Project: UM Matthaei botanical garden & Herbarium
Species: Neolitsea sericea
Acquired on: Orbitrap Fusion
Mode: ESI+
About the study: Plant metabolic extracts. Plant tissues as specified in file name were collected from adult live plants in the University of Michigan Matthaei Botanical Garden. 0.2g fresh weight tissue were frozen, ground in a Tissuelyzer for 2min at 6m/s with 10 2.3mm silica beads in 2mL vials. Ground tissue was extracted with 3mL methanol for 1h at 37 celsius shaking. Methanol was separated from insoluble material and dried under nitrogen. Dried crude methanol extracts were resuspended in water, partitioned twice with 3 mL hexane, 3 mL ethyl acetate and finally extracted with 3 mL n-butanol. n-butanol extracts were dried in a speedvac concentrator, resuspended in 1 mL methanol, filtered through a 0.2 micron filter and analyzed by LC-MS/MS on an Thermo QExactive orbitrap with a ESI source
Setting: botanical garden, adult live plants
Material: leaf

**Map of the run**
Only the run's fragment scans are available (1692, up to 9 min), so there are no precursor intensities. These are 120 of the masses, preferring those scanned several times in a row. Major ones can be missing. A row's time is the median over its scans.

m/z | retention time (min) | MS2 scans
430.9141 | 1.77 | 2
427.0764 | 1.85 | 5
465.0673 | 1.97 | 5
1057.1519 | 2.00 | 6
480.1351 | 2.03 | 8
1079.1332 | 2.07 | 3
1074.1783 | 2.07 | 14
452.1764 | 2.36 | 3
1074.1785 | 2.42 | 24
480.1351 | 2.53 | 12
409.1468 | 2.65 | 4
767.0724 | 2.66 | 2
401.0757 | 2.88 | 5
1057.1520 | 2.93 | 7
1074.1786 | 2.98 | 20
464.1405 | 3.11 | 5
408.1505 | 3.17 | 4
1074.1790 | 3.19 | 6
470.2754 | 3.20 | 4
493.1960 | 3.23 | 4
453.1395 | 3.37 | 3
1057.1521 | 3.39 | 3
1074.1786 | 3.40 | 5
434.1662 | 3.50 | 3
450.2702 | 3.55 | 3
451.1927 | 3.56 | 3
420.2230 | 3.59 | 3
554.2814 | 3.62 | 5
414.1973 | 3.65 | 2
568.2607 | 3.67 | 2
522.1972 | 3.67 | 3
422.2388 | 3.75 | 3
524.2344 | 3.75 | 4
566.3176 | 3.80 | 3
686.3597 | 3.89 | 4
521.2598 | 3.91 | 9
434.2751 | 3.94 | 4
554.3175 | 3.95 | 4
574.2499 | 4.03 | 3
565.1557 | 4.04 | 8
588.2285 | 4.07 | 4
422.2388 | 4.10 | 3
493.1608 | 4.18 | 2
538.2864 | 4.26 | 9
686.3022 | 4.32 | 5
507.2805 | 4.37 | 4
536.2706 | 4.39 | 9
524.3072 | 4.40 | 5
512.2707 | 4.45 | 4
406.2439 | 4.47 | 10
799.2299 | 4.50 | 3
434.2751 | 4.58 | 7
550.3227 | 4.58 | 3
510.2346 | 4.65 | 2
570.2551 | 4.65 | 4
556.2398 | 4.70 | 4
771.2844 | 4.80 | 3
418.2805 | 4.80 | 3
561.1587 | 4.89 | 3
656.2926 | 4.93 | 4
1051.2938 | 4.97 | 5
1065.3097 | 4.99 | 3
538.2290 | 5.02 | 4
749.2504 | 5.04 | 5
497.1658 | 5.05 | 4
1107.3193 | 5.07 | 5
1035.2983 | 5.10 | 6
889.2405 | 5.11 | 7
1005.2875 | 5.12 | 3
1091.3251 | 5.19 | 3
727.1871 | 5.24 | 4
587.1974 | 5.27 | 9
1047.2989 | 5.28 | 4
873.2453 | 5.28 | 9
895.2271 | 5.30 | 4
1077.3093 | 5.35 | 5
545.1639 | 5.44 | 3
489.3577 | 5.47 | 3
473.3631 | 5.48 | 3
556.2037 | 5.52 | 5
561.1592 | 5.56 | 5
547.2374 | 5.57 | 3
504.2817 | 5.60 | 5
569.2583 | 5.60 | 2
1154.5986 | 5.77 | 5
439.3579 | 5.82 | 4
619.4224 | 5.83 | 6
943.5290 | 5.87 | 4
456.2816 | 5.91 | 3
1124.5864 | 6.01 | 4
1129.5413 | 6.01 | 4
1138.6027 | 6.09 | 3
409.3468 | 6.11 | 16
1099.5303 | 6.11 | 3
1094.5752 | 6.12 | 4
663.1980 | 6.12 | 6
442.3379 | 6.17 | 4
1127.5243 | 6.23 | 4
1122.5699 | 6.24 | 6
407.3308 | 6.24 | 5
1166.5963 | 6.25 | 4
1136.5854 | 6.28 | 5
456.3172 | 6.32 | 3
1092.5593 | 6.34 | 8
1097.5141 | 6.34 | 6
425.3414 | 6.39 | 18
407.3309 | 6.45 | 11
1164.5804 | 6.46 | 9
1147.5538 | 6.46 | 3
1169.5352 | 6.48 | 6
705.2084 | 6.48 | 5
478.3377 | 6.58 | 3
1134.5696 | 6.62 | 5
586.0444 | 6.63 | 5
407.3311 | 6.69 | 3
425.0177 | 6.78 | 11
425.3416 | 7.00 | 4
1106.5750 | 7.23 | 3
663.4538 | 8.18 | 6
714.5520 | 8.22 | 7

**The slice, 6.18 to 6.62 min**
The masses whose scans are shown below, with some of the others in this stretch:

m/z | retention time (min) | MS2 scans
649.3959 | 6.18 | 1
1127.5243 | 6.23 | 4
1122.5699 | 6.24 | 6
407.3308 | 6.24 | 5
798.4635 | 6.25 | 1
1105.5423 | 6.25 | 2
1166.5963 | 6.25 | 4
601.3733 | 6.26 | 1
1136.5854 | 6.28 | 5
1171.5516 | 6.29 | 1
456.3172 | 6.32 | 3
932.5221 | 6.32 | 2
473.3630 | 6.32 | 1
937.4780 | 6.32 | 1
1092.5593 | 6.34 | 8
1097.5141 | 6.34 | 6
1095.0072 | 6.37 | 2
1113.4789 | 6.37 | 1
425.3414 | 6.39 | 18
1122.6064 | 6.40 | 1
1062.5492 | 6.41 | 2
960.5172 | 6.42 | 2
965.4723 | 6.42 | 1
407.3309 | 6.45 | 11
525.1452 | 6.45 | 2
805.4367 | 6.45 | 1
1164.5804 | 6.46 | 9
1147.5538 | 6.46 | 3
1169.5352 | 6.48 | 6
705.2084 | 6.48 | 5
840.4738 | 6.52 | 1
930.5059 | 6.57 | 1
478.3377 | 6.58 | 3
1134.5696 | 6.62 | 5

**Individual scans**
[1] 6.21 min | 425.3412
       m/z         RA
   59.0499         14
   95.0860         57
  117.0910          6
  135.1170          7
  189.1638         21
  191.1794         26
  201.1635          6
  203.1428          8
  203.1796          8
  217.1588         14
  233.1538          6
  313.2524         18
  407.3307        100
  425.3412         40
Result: Ion formula C29H45O2+; adduct and structure open. Possibly formed in the source.
Annotated peaks:
  59.0499: C3H7O+
  95.0860: C7H11+
  117.0910: C6H13O2+
  135.1170: C10H15+
  189.1638: C14H21+
  191.1794: C14H23+
  201.1635: C15H21+
  203.1428: C14H19O+
  203.1796: C15H23+
  217.1588: C15H21O+
  233.1538: C15H21O2+
  313.2524: C22H33O+
  407.3307: C29H43O+ (loss of H2O)
  425.3412: C29H45O2+ precursor

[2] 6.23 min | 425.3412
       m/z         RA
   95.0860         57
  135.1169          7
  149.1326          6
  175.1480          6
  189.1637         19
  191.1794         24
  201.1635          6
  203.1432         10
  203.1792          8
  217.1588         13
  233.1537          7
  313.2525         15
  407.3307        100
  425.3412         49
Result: Ion formula C29H45O2+; adduct and structure open. Possibly formed in the source.
Annotated peaks:
  95.0860: C7H11+
  135.1169: C10H15+
  149.1326: C11H17+
  175.1480: C13H19+
  189.1637: C14H21+
  191.1794: C14H23+
  201.1635: C15H21+
  203.1432: C14H19O+
  203.1792: C15H23+
  217.1588: C15H21O+
  233.1537: C15H21O2+
  313.2525: C22H33O+
  407.3307: C29H43O+ (loss of H2O)
  425.3412: C29H45O2+ precursor

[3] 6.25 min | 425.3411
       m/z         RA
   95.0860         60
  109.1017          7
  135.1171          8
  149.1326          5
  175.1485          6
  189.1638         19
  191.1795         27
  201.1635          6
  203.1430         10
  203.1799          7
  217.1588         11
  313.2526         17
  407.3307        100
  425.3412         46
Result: Ion formula C29H45O2+; adduct and structure open. Possibly formed in the source.
Annotated peaks:
  95.0860: C7H11+
  109.1017: C8H13+
  135.1171: C10H15+
  149.1326: C11H17+
  175.1485: C13H19+
  189.1638: C14H21+
  191.1795: C14H23+
  201.1635: C15H21+
  203.1430: C14H19O+
  203.1799: C15H23+
  217.1588: C15H21O+
  313.2526: C22H33O+
  407.3307: C29H43O+ (loss of H2O)
  425.3412: C29H45O2+ precursor

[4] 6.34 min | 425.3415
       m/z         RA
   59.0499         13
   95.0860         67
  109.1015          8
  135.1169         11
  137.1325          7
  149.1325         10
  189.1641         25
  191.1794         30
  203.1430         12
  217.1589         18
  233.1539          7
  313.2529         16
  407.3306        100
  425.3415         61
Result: Ion formula C29H45O2+; adduct and structure open. Possibly formed in the source.
Annotated peaks:
  59.0499: C3H7O+
  95.0860: C7H11+
  109.1015: C8H13+
  135.1169: C10H15+
  137.1325: C10H17+
  149.1325: C11H17+
  189.1641: C14H21+
  191.1794: C14H23+
  203.1430: C14H19O+
  217.1589: C15H21O+
  233.1539: C15H21O2+
  313.2529: C22H33O+
  407.3306: C29H43O+ (loss of H2O)
  425.3415: C29H45O2+ precursor

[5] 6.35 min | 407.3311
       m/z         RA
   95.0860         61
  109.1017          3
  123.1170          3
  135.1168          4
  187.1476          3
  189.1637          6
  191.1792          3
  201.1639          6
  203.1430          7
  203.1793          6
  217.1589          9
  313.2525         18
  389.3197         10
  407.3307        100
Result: Ion formula C29H43O+; adduct and structure open.
Annotated peaks:
  95.0860: C7H11+
  109.1017: C8H13+
  123.1170: C9H15+
  135.1168: C10H15+
  187.1476: C14H19+
  189.1637: C14H21+
  191.1792: C14H23+
  201.1639: C15H21+
  203.1430: C14H19O+
  203.1793: C15H23+
  217.1589: C15H21O+
  313.2525: C22H33O+ (loss of C7H10)
  389.3197: C29H41+ (loss of H2O)
  407.3307: C29H43O+ precursor

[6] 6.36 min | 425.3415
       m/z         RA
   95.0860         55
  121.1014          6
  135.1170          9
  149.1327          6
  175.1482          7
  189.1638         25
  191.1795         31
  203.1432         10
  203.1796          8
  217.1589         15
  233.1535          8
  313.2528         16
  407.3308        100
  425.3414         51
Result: Ion formula C29H45O2+; adduct and structure open.
Annotated peaks:
  95.0860: C7H11+
  121.1014: C9H13+
  135.1170: C10H15+
  149.1327: C11H17+
  175.1482: C13H19+
  189.1638: C14H21+
  191.1795: C14H23+
  203.1432: C14H19O+
  203.1796: C15H23+
  217.1589: C15H21O+
  233.1535: C15H21O2+
  313.2528: C22H33O+
  407.3308: C29H43O+ (loss of H2O)
  425.3414: C29H45O2+ precursor

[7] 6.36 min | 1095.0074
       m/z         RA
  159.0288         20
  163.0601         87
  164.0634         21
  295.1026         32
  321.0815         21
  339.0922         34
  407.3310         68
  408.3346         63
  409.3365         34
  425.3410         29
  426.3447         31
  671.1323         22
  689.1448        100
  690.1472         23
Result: Low-mass fragments fit 163.0601 C6H11O5+, 159.0288 C6H7O5+. No formula scored well. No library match.

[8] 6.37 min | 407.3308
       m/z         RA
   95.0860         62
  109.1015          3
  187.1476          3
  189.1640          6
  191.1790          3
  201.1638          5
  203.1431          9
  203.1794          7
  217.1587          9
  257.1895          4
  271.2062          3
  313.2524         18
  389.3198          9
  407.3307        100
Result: Ion formula C29H43O+; adduct and structure open.
Annotated peaks:
  95.0860: C7H11+
  109.1015: C8H13+
  187.1476: C14H19+
  189.1640: C14H21+
  191.1790: C14H23+
  201.1638: C15H21+
  203.1431: C14H19O+
  203.1794: C15H23+
  217.1587: C15H21O+
  257.1895: C18H25O+
  271.2062: C19H27O+
  313.2524: C22H33O+ (loss of C7H10)
  389.3198: C29H41+ (loss of H2O)
  407.3307: C29H43O+ precursor

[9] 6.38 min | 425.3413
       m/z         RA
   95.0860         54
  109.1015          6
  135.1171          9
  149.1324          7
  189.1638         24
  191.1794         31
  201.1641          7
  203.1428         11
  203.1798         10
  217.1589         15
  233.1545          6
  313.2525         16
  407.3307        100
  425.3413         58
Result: Ion formula C29H45O2+; adduct and structure open.
Annotated peaks:
  95.0860: C7H11+
  109.1015: C8H13+
  135.1171: C10H15+
  149.1324: C11H17+
  189.1638: C14H21+
  191.1794: C14H23+
  201.1641: C15H21+
  203.1428: C14H19O+
  203.1798: C15H23+
  217.1589: C15H21O+
  233.1545: C15H21O2+
  313.2525: C22H33O+
  407.3307: C29H43O+ (loss of H2O)
  425.3413: C29H45O2+ precursor

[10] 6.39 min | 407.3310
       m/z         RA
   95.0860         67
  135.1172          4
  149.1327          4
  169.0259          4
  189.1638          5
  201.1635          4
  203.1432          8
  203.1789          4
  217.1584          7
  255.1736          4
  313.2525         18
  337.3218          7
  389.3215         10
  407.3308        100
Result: Ion formula C29H43O+; adduct and structure open.
Annotated peaks:
  95.0860: C7H11+
  135.1172: C10H15+
  149.1327: C11H17+
  189.1638: C14H21+
  201.1635: C15H21+
  203.1432: C14H19O+
  203.1789: C15H23+
  217.1584: C15H21O+
  255.1736: C18H23O+
  313.2525: C22H33O+ (loss of C7H10)
  389.3215: C29H41+ (loss of H2O)
  407.3308: C29H43O+ precursor

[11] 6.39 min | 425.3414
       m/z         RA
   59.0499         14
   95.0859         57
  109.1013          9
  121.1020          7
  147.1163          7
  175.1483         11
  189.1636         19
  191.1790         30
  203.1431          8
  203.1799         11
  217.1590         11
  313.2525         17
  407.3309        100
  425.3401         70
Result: Ion formula C29H45O2+; adduct and structure open.
Annotated peaks:
  59.0499: C3H7O+
  95.0859: C7H11+
  109.1013: C8H13+
  121.1020: C9H13+
  147.1163: C11H15+
  175.1483: C13H19+
  189.1636: C14H21+
  191.1790: C14H23+
  203.1431: C14H19O+
  203.1799: C15H23+
  217.1590: C15H21O+
  313.2525: C22H33O+
  407.3309: C29H43O+ (loss of H2O)
  425.3401: C29H45O2+ precursor

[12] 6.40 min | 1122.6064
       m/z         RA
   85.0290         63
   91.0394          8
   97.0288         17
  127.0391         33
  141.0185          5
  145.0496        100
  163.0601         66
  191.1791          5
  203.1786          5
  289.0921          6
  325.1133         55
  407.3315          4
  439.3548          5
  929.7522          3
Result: Likely formula C54H88O23 ([M+NH4]+, ion C54H92NO23+). Likely class: Prenol lipids.
Chance of each structure for C54H88O23 [M+NH4]+:
  Calenduloside D, CC1(C)CCC2(C(=O)OC3OC(CO)C(O)C(O)C3O)CCC3(C)C(=CCC4C5(C)CCC(OC6OC(CO)C(O)C(OC7OC(CO)C(O)C(O)C7O)C6OC6OC(CO)C(O)C(O)C6O)C(C)(C)C5CCC43C)C2C1, p=18%
  CC1(C)CCC2(C(=O)O)CCC3(C)C(=CCC4C5(C)CCC(OC6OC(CO)C(O)C(OC7OC(CO)C(O)C(OC8OC(CO)C(O)C(O)C8O)C7O)C6OC6OC(CO)C(O)C(O)C6O)C(C)(C)C5CCC43C)C2C1 (in silico), p=5%
  CC1(C)CCC2(C(=O)OC3OC(CO)C(O)C(O)C3OC3OC(CO)C(O)C(O)C3O)CCC3(C)C(=CCC4C5(C)CCC(OC6OC(CO)C(O)C(O)C6OC6OC(CO)C(O)C(O)C6O)C(C)(C)C5CCC43C)C2C1, p=4%
  something else, p=73%
Annotated peaks:
  85.0290: C4H5O2+
  91.0394: C3H7O3+
  97.0288: C5H5O2+
  127.0391: C6H7O3+
  141.0185: C6H5O4+
  145.0496: C6H9O4+
  163.0601: C6H11O5+
  191.1791: C14H23+
  289.0921: C12H17O8+
  325.1133: C12H21O10+
  407.3315: C29H43O+

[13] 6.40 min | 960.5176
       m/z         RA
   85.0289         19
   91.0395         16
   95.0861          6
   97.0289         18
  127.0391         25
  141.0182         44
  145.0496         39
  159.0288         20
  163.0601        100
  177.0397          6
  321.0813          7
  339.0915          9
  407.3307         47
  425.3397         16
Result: Likely formula C47H74O19 ([M+NH4]+, ion C47H78NO19+).
Annotated peaks:
  85.0289: C4H5O2+
  91.0395: C3H7O3+
  95.0861: C7H11+
  97.0289: C5H5O2+
  127.0391: C6H7O3+
  141.0182: C6H5O4+
  145.0496: C6H9O4+
  159.0288: C6H7O5+
  163.0601: C6H11O5+
  177.0397: C6H9O6+
  321.0813: C12H17O10+
  339.0915: C12H19O11+
  407.3307: C29H43O+

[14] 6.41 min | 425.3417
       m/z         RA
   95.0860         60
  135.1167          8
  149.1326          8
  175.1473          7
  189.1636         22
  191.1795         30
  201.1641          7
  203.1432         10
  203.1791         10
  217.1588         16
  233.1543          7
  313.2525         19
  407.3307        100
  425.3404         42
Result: Ion formula C29H45O2+; adduct and structure open.
Annotated peaks:
  95.0860: C7H11+
  135.1167: C10H15+
  149.1326: C11H17+
  175.1473: C13H19+
  189.1636: C14H21+
  191.1795: C14H23+
  201.1641: C15H21+
  203.1432: C14H19O+
  203.1791: C15H23+
  217.1588: C15H21O+
  233.1543: C15H21O2+
  313.2525: C22H33O+
  407.3307: C29H43O+ (loss of H2O)
  425.3404: C29H45O2+ precursor

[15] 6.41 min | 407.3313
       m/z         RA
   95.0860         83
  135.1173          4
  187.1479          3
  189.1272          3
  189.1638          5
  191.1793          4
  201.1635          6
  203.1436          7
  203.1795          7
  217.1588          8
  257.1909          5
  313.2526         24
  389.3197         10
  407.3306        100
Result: Ion formula C29H43O+; adduct and structure open.
Annotated peaks:
  95.0860: C7H11+
  135.1173: C10H15+
  189.1638: C14H21+
  191.1793: C14H23+
  201.1635: C15H21+
  203.1436: C14H19O+
  203.1795: C15H23+
  217.1588: C15H21O+
  257.1909: C18H25O+
  313.2526: C22H33O+ (loss of C7H10)
  389.3197: C29H41+ (loss of H2O)
  407.3306: C29H43O+ precursor

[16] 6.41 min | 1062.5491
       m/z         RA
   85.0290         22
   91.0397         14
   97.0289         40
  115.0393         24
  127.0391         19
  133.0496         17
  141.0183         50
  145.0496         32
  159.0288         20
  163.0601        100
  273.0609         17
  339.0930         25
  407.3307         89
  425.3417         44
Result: [M+NH4]+ of C51H80O22; a weak lead is CC1(C)CCC2(O)C(=O)CC3(C)C(=CCC4C5(C)CCC(OC6OC(C(=O)O)C(OC7OC(CO)C(O)C7O)C(OC7OCC(O)C(O)C7O)C6OC6OC(CO)C(O)C(O)C6O)C(C)(C)C5CCC43C)C2C1 or something close to it.
Annotated peaks:
  85.0290: C4H5O2+
  91.0397: C3H7O3+
  97.0289: C5H5O2+
  115.0393: C5H7O3+
  127.0391: C6H7O3+
  133.0496: C5H9O4+
  141.0183: C6H5O4+
  145.0496: C6H9O4+
  159.0288: C6H7O5+
  163.0601: C6H11O5+
  273.0609: C11H13O8+
  339.0930: C12H19O11+
  407.3307: C29H43O+
  425.3417: C29H45O2+

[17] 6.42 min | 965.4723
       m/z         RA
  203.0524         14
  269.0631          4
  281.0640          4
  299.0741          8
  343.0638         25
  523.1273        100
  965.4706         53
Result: Elutes with scan 13, and together they fit one molecule, C47H74O19, as [M+NH4]+ there and [M+Na]+ here. So this ion is probably C47H74NaO19+.

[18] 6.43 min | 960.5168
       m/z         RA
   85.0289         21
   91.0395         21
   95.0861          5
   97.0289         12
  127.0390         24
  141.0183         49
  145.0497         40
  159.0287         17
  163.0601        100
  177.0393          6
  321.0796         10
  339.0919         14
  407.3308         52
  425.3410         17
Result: Likely formula C47H74O19 ([M+NH4]+, ion C47H78NO19+).
Annotated peaks:
  85.0289: C4H5O2+
  91.0395: C3H7O3+
  95.0861: C7H11+
  97.0289: C5H5O2+
  127.0390: C6H7O3+
  141.0183: C6H5O4+
  145.0497: C6H9O4+
  159.0287: C6H7O5+
  163.0601: C6H11O5+
  177.0393: C6H9O6+
  339.0919: C12H19O11+
  407.3308: C29H43O+
  425.3410: C29H45O2+

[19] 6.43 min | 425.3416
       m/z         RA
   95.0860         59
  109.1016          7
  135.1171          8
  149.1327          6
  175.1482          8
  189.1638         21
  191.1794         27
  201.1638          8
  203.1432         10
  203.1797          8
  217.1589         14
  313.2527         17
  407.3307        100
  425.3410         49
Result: Ion formula C29H45O2+; adduct and structure open.
Annotated peaks:
  95.0860: C7H11+
  109.1016: C8H13+
  135.1171: C10H15+
  149.1327: C11H17+
  175.1482: C13H19+
  189.1638: C14H21+
  191.1794: C14H23+
  201.1638: C15H21+
  203.1432: C14H19O+
  203.1797: C15H23+
  217.1589: C15H21O+
  313.2527: C22H33O+
  407.3307: C29H43O+ (loss of H2O)
  425.3410: C29H45O2+ precursor

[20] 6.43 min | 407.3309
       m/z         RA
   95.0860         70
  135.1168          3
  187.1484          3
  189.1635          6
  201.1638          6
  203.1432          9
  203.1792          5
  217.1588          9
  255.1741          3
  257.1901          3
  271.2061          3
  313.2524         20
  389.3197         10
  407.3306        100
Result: Ion formula C29H43O+; adduct and structure open.
Annotated peaks:
  95.0860: C7H11+
  135.1168: C10H15+
  187.1484: C14H19+
  189.1635: C14H21+
  201.1638: C15H21+
  203.1432: C14H19O+
  203.1792: C15H23+
  217.1588: C15H21O+
  255.1741: C18H23O+
  257.1901: C18H25O+
  271.2061: C19H27O+
  313.2524: C22H33O+ (loss of C7H10)
  389.3197: C29H41+ (loss of H2O)
  407.3306: C29H43O+ precursor

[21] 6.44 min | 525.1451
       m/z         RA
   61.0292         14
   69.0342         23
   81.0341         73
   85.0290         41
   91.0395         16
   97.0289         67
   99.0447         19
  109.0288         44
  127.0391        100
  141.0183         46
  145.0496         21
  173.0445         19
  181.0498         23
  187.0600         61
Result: Ion formula probably C20H29O16+.
Annotated peaks:
  61.0292: C2H5O2+
  69.0342: C4H5O+
  81.0341: C5H5O+
  85.0290: C4H5O2+
  91.0395: C3H7O3+
  97.0289: C5H5O2+
  99.0447: C5H7O2+
  109.0288: C6H5O2+
  127.0391: C6H7O3+
  141.0183: C6H5O4+
  145.0496: C6H9O4+
  173.0445: C7H9O5+
  181.0498: C9H9O4+
  187.0600: C8H11O5+

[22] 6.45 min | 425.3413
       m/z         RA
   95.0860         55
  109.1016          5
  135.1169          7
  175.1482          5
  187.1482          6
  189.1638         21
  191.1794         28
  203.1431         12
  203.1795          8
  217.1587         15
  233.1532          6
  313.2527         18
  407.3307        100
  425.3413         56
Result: Ion formula C29H45O2+; adduct and structure open.
Annotated peaks:
  95.0860: C7H11+
  109.1016: C8H13+
  135.1169: C10H15+
  175.1482: C13H19+
  187.1482: C14H19+
  189.1638: C14H21+
  191.1794: C14H23+
  203.1431: C14H19O+
  203.1795: C15H23+
  217.1587: C15H21O+
  233.1532: C15H21O2+
  313.2527: C22H33O+
  407.3307: C29H43O+ (loss of H2O)
  425.3413: C29H45O2+ precursor

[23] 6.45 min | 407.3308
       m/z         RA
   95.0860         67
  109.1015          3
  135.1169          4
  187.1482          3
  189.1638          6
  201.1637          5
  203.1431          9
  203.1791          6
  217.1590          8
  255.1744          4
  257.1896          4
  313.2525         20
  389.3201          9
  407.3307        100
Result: Ion formula C29H43O+; adduct and structure open.
Annotated peaks:
  95.0860: C7H11+
  109.1015: C8H13+
  135.1169: C10H15+
  187.1482: C14H19+
  189.1638: C14H21+
  201.1637: C15H21+
  203.1431: C14H19O+
  203.1791: C15H23+
  217.1590: C15H21O+
  255.1744: C18H23O+
  257.1896: C18H25O+
  313.2525: C22H33O+ (loss of C7H10)
  389.3201: C29H41+ (loss of H2O)
  407.3307: C29H43O+ precursor

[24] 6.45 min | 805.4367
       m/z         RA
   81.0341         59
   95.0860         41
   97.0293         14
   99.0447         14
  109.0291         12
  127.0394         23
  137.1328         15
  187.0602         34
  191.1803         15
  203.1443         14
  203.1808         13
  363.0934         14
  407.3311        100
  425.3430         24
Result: Low-mass fragments fit 137.1328 C10H17+, 127.0394 C6H7O3+, 95.0860 C7H11+. No formula scored well. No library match.

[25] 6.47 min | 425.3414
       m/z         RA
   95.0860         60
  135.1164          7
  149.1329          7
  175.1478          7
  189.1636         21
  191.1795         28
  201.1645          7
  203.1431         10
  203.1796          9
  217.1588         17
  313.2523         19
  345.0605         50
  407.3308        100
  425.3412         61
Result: Ion formula C29H45O2+; adduct and structure open.
Annotated peaks:
  95.0860: C7H11+
  135.1164: C10H15+
  149.1329: C11H17+
  175.1478: C13H19+
  189.1636: C14H21+
  191.1795: C14H23+
  201.1645: C15H21+
  203.1431: C14H19O+
  203.1796: C15H23+
  217.1588: C15H21O+
  313.2523: C22H33O+
  407.3308: C29H43O+ (loss of H2O)
  425.3412: C29H45O2+ precursor

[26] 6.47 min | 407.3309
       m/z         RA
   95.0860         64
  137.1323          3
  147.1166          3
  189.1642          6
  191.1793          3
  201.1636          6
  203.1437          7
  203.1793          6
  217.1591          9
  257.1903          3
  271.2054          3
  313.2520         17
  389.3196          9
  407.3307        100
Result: Ion formula C29H43O+; adduct and structure open.
Annotated peaks:
  95.0860: C7H11+
  137.1323: C10H17+
  147.1166: C11H15+
  189.1642: C14H21+
  191.1793: C14H23+
  201.1636: C15H21+
  203.1437: C14H19O+
  203.1793: C15H23+
  217.1591: C15H21O+
  257.1903: C18H25O+
  271.2054: C19H27O+
  313.2520: C22H33O+ (loss of C7H10)
  389.3196: C29H41+ (loss of H2O)
  407.3307: C29H43O+ precursor

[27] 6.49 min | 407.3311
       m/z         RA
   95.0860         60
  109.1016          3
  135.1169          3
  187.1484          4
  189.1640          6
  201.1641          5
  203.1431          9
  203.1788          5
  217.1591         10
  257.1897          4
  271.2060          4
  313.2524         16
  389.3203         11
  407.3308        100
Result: Ion formula C29H43O+; adduct and structure open.
Annotated peaks:
  95.0860: C7H11+
  109.1016: C8H13+
  135.1169: C10H15+
  187.1484: C14H19+
  189.1640: C14H21+
  201.1641: C15H21+
  203.1431: C14H19O+
  203.1788: C15H23+
  217.1591: C15H21O+
  257.1897: C18H25O+
  271.2060: C19H27O+
  313.2524: C22H33O+ (loss of C7H10)
  389.3203: C29H41+ (loss of H2O)
  407.3308: C29H43O+ precursor

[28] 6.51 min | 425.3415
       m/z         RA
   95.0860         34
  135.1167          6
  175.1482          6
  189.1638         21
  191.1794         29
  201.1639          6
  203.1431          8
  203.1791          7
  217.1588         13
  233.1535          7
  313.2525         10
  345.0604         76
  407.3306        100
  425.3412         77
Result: Ion formula C29H45O2+; adduct and structure open.
Annotated peaks:
  95.0860: C7H11+
  135.1167: C10H15+
  175.1482: C13H19+
  189.1638: C14H21+
  191.1794: C14H23+
  201.1639: C15H21+
  203.1431: C14H19O+
  203.1791: C15H23+
  217.1588: C15H21O+
  233.1535: C15H21O2+
  313.2525: C22H33O+
  407.3306: C29H43O+ (loss of H2O)
  425.3412: C29H45O2+ precursor

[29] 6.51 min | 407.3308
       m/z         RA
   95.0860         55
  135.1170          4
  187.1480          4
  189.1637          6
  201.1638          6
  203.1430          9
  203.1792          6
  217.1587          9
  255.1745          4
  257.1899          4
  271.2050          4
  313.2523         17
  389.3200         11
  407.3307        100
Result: Ion formula C29H43O+; adduct and structure open.
Annotated peaks:
  95.0860: C7H11+
  135.1170: C10H15+
  187.1480: C14H19+
  189.1637: C14H21+
  201.1638: C15H21+
  203.1430: C14H19O+
  203.1792: C15H23+
  217.1587: C15H21O+
  255.1745: C18H23O+
  257.1899: C18H25O+
  271.2050: C19H27O+
  313.2523: C22H33O+ (loss of C7H10)
  389.3200: C29H41+ (loss of H2O)
  407.3307: C29H43O+ precursor

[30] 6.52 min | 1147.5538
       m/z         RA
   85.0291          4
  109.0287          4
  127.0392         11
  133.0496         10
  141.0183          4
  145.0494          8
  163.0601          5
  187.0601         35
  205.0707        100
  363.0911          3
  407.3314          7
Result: [M+H]+ of C55H86O25; a weak lead is Camellioside B, CC(=O)OC1C(CO)OC(OC2C(OC3CCC4(C)C(CCC5(C)C4CC=C4C6CC(C)(C)CCC6(O)C(=O)CC45C)C3(C)C)OC(C(=O)O)C(O)C2OC2OC(CO)C(O)C(O)C2OC2OC(CO)C(O)C(O)C2O)C(O)C1O or something close to it.
Chance of each structure for C55H86O25 [M+H]+:
  Camellioside B, CC(=O)OC1C(CO)OC(OC2C(OC3CCC4(C)C(CCC5(C)C4CC=C4C6CC(C)(C)CCC6(O)C(=O)CC45C)C3(C)C)OC(C(=O)O)C(O)C2OC2OC(CO)C(O)C(O)C2OC2OC(CO)C(O)C(O)C2O)C(O)C1O, p=10%
  something else, p=90%
Annotated peaks:
  85.0291: C4H5O2+
  127.0392: C6H7O3+
  133.0496: C5H9O4+
  141.0183: C6H5O4+
  145.0494: C6H9O4+
  163.0601: C6H11O5+
  187.0601: C8H11O5+
  205.0707: C8H13O6+
  407.3314: C29H43O+

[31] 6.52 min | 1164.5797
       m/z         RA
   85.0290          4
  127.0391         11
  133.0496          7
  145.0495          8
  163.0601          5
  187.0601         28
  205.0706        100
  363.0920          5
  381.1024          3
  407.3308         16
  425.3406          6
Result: Elutes with scan 30, and together they fit one molecule, C55H86O25, as [M+H]+ there and [M+NH4]+ here. [M+NH4]+ of C55H86O25; a weak lead is Camellioside B, CC(=O)OC1C(CO)OC(OC2C(OC3CCC4(C)C(CCC5(C)C4CC=C4C6CC(C)(C)CCC6(O)C(=O)CC45C)C3(C)C)OC(C(=O)O)C(O)C2OC2OC(CO)C(O)C(O)C2OC2OC(CO)C(O)C(O)C2O)C(O)C1O or something close to it.
Chance of each structure for C55H86O25 [M+NH4]+:
  Camellioside B, CC(=O)OC1C(CO)OC(OC2C(OC3CCC4(C)C(CCC5(C)C4CC=C4C6CC(C)(C)CCC6(O)C(=O)CC45C)C3(C)C)OC(C(=O)O)C(O)C2OC2OC(CO)C(O)C(O)C2OC2OC(CO)C(O)C(O)C2O)C(O)C1O, p=15%
  CC(=O)OCC1OC(OC2C(OC3CCC4(C)C(CCC5(C)C4CC=C4C6CC(C)(C)CCC6(O)C(=O)CC45C)C3(C)C)OC(C(=O)O)C(O)C2OC2OC(CO)C(O)C(O)C2OC2OC(CO)C(O)C(O)C2O)C(O)C(O)C1O (in silico), p=5%
  something else, p=80%
Annotated peaks:
  85.0290: C4H5O2+
  127.0391: C6H7O3+
  133.0496: C5H9O4+
  145.0495: C6H9O4+
  163.0601: C6H11O5+
  187.0601: C8H11O5+
  205.0706: C8H13O6+
  363.0920: C14H19O11+
  407.3308: C29H43O+
  425.3406: C29H45O2+

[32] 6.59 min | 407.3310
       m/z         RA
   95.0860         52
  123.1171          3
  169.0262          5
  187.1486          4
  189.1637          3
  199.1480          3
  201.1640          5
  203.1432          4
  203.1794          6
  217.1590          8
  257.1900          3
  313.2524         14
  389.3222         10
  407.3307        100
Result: Ion formula C29H43O+; adduct and structure open.
Annotated peaks:
  95.0860: C7H11+
  123.1171: C9H15+
  187.1486: C14H19+
  189.1637: C14H21+
  199.1480: C15H19+
  201.1640: C15H21+
  203.1432: C14H19O+
  203.1794: C15H23+
  217.1590: C15H21O+
  257.1900: C18H25O+
  313.2524: C22H33O+ (loss of C7H10)
  407.3307: C29H43O+ precursor

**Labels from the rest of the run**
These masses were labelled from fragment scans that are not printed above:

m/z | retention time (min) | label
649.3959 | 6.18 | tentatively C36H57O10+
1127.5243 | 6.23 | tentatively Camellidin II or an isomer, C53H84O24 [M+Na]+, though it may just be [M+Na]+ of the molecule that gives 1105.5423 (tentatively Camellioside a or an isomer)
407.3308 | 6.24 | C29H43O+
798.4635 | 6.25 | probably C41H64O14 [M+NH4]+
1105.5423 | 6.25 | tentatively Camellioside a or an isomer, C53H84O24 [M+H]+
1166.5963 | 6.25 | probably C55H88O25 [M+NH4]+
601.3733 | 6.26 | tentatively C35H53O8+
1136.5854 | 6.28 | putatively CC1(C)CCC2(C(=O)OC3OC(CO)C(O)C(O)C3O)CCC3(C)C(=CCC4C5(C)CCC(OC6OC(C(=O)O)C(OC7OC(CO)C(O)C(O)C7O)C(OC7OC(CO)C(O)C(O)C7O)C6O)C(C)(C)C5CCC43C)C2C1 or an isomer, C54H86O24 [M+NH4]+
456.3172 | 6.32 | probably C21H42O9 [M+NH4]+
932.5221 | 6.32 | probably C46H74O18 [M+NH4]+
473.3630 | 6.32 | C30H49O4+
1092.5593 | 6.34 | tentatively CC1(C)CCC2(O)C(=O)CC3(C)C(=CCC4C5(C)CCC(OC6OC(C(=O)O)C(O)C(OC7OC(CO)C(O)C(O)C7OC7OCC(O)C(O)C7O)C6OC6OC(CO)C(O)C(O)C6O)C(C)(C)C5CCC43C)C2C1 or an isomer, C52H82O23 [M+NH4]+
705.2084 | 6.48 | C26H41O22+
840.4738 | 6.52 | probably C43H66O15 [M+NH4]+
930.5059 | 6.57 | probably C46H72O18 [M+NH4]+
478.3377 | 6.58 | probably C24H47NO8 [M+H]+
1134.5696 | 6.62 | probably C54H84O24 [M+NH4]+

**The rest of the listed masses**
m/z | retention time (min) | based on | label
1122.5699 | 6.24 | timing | probably [M+NH4]+ of the molecule that gives 1105.5423 (tentatively Camellioside a or an isomer)
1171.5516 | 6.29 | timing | probably [M+Na]+ of the molecule that gives 1166.5963 (C55H88O25)
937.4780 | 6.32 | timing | probably [M+Na]+ of the molecule that gives 932.5221 (C46H74O18)
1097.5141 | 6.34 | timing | probably [M+Na]+ of the molecule that gives 1092.5593 (C52H82O23)
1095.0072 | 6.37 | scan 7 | unlabelled
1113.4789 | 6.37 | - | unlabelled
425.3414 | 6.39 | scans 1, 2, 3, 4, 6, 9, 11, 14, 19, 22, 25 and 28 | C29H45O2+
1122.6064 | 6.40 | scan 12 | probably C54H88O23 [M+NH4]+
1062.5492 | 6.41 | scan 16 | tentatively CC1(C)CCC2(O)C(=O)CC3(C)C(=CCC4C5(C)CCC(OC6OC(C(=O)O)C(OC7OC(CO)C(O)C7O)C(OC7OCC(O)C(O)C7O)C6OC6OC(CO)C(O)C(O)C6O)C(C)(C)C5CCC43C)C2C1 or an isomer, C51H80O22 [M+NH4]+
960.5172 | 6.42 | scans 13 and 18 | probably C47H74O19 [M+NH4]+
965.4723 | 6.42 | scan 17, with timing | probably [M+Na]+ of the molecule that gives 960.5172 (C47H74O19)
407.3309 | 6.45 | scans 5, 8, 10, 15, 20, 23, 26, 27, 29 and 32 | C29H43O+
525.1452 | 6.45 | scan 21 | tentatively C20H29O16+
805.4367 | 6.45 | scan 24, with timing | probably [M+H-H2O]+ of the molecule that gives 840.4738 (C43H66O15)
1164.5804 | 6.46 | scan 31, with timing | probably [M+NH4]+ of the molecule that gives 1147.5538 (tentatively Camellioside B or an isomer)
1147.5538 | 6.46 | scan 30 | tentatively Camellioside B or an isomer, C55H86O25 [M+H]+
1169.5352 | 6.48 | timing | probably [M+Na]+ of the molecule that gives 1147.5538 (tentatively Camellioside B or an isomer)

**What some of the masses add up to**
- At 6.25 min, 2 masses probably come from one molecule, tentatively Camellioside a or an isomer (C53H84O24): 1105.5423 [M+H]+ and 1122.5699 [M+NH4]+.
- At 6.25 min, 2 masses probably come from one molecule, C55H88O25: 1166.5963 [M+NH4]+ and 1171.5516 [M+Na]+.
- At 6.32 min, 2 masses probably come from one molecule, C46H74O18: 932.5221 [M+NH4]+ and 937.4780 [M+Na]+.
- At 6.34 min, 2 masses probably come from one molecule, tentatively CC1(C)CCC2(O)C(=O)CC3(C)C(=CCC4C5(C)CCC(OC6OC(C(=O)O)C(O)C(OC7OC(CO)C(O)C(O)C7OC7OCC(O)C(O)C7O)C6OC6OC(CO)C(O)C(O)C6O)C(C)(C)C5CCC43C)C2C1 or an isomer (C52H82O23): 1092.5593 [M+NH4]+ and 1097.5141 [M+Na]+.
- At 6.42 min, 2 masses probably come from one molecule, C47H74O19: 960.5172 [M+NH4]+ and 965.4723 [M+Na]+.
- At 6.46 min, 3 masses probably come from one molecule, tentatively Camellioside B or an isomer (C55H86O25): 1147.5538 [M+H]+, 1169.5352 [M+Na]+ and 1164.5804 [M+NH4]+.
- At 6.52 min, 2 masses probably come from one molecule, C43H66O15: 840.4738 [M+NH4]+ and 805.4367 [M+H-H2O]+.